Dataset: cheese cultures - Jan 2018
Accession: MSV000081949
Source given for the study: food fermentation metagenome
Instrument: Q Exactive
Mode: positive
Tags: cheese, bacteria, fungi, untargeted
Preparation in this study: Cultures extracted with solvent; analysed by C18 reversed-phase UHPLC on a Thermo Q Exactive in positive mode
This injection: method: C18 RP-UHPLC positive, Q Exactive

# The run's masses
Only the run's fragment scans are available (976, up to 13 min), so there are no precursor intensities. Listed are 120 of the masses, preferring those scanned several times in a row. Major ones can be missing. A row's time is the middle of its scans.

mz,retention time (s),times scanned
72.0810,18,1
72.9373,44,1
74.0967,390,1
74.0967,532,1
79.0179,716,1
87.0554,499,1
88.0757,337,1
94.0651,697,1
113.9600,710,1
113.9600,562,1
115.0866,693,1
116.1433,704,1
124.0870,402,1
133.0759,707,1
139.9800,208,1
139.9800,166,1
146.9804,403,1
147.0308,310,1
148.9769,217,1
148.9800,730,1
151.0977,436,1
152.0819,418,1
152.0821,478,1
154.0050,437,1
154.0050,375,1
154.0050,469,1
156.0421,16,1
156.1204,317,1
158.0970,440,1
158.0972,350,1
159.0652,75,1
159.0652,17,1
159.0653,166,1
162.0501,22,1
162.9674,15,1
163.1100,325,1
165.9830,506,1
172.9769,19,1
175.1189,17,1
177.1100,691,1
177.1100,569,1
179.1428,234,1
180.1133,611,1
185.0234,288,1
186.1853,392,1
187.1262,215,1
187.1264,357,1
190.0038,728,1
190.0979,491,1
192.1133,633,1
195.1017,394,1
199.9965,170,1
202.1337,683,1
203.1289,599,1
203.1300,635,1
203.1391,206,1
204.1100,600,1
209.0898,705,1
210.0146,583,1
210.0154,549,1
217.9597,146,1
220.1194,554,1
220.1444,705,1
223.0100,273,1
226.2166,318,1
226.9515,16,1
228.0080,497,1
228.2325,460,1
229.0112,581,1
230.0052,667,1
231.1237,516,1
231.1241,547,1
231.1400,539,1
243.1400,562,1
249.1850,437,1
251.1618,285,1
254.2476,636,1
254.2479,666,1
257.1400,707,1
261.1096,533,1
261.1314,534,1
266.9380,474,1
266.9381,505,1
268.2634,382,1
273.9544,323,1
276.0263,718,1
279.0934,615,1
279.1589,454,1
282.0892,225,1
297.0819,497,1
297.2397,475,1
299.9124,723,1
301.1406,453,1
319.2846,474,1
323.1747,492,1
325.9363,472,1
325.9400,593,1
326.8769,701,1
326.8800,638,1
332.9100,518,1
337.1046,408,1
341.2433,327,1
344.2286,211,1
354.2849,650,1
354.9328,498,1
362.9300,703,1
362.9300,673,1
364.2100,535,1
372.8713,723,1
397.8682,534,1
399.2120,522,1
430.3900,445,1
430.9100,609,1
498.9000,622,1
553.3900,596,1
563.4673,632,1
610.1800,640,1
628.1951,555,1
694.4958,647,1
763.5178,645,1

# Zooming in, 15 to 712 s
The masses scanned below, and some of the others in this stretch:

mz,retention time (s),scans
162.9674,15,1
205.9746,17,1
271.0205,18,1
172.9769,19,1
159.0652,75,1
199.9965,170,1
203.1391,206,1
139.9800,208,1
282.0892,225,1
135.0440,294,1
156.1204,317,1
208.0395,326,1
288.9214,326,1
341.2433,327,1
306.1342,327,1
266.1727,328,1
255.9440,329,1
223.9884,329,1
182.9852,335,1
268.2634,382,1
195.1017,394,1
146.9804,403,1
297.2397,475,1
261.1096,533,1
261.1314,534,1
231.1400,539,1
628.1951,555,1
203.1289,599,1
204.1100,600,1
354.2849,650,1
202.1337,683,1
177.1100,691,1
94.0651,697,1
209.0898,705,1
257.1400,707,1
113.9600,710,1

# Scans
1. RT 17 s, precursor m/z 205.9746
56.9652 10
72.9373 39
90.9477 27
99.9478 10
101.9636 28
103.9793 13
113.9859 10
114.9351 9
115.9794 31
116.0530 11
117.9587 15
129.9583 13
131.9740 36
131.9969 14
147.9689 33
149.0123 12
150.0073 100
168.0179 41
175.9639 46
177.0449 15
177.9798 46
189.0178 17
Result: Likely inorganic or metal-containing ion. Confidence 0.65.

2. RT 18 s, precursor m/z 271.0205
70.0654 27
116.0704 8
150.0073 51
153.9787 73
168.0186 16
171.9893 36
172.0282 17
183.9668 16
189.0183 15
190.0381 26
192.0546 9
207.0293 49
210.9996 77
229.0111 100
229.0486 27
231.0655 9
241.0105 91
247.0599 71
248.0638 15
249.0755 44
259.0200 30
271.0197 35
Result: Precursor loses CH2O to 241.0105, C2H4O2 to 210.9996. No formula scored well. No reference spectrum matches.

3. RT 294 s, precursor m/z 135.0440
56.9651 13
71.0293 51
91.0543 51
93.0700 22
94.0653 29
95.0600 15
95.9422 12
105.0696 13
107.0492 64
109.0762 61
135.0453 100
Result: Composition C8H7O2+; not identified further.

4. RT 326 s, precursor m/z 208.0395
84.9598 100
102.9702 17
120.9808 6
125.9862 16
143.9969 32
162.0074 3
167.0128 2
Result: Reads as calcium adduct ion (CaC7H10N3O2+). Confidence 0.80.

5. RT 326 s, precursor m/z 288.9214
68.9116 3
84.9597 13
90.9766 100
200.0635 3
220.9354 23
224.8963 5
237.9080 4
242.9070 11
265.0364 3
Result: Likely inorganic or metal-containing ion. This scan alone may not settle the call. Confidence 0.78.

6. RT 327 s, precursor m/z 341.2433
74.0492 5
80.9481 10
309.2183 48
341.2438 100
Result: Best ion formula, uncertain: C18H33N2O4+. Confidence 0.51.
Peaks: 309.2183: C17H29N2O3+ (loss of CH4O); 341.2438: C18H33N2O4+ (precursor)

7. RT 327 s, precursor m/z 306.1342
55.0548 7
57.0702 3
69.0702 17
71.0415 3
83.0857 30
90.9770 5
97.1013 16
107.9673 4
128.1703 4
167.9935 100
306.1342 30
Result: Best ion formula, uncertain: C17H24NS2+. Confidence 0.51.
Peaks: 55.0548: C4H7+; 69.0702: C5H9+; 83.0857: C6H11+; 97.1013: C7H13+; 167.9935: C7H6NS2+ (loss of C10H18); 306.1342: C17H24NS2+ (precursor)

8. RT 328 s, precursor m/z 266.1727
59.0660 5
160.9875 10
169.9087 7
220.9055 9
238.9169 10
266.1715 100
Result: Composition C13H25NNaO3+; not identified further. This ion alone may not settle the call.

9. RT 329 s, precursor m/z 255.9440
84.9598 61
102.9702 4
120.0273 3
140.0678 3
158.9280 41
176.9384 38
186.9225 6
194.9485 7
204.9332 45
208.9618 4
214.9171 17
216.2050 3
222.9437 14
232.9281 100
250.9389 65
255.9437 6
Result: Likely inorganic or metal-containing ion. Confidence 0.80.

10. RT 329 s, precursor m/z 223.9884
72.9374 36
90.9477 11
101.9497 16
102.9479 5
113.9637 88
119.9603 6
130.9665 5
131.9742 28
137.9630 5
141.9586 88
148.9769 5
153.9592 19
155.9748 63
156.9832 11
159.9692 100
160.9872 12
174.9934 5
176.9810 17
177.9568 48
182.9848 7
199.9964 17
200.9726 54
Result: Likely inorganic or metal-containing ion. Confidence 0.80.

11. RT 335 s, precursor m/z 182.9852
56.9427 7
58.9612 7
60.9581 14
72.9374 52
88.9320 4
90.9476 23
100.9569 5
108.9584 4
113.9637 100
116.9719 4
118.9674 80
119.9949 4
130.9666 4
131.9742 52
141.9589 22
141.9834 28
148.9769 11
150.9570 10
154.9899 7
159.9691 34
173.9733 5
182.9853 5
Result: Likely inorganic or metal-containing ion. Confidence 0.80.

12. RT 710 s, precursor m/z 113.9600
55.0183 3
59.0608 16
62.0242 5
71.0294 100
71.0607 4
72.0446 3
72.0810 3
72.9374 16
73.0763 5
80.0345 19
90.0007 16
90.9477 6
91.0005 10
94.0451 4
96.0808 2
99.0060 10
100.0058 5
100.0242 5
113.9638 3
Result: No formula scored well. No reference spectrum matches.

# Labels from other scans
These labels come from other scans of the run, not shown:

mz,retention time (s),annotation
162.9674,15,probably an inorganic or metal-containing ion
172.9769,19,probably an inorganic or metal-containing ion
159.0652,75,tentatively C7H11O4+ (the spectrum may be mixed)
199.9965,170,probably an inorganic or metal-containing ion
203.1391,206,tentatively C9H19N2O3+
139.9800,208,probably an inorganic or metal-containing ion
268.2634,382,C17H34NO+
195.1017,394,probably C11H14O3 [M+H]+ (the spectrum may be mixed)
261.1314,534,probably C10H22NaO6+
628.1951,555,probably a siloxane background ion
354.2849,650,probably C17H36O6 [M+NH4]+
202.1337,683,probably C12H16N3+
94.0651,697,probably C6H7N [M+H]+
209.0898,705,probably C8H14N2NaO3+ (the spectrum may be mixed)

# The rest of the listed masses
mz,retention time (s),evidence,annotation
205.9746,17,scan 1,probably an inorganic or metal-containing ion
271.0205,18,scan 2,no label
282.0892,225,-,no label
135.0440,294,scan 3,probably C8H7O2+
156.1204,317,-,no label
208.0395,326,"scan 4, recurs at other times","probably a calcium adduct ion (perhaps background, or a peak's tail)"
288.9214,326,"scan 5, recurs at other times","probably an inorganic or metal-containing ion (perhaps background, or a peak's tail)"
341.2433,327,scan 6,tentatively C18H33N2O4+
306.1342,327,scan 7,tentatively C17H24NS2+
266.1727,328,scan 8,probably C13H25NNaO3+
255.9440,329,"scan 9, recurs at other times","probably an inorganic or metal-containing ion (perhaps background, or a peak's tail)"
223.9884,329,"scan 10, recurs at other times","probably an inorganic or metal-containing ion (perhaps background, or a peak's tail)"
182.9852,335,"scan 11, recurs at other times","probably an inorganic or metal-containing ion (perhaps background, or a peak's tail)"
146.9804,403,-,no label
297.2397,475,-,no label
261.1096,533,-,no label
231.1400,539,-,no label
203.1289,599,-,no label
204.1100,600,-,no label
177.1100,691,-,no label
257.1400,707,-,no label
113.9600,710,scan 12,no label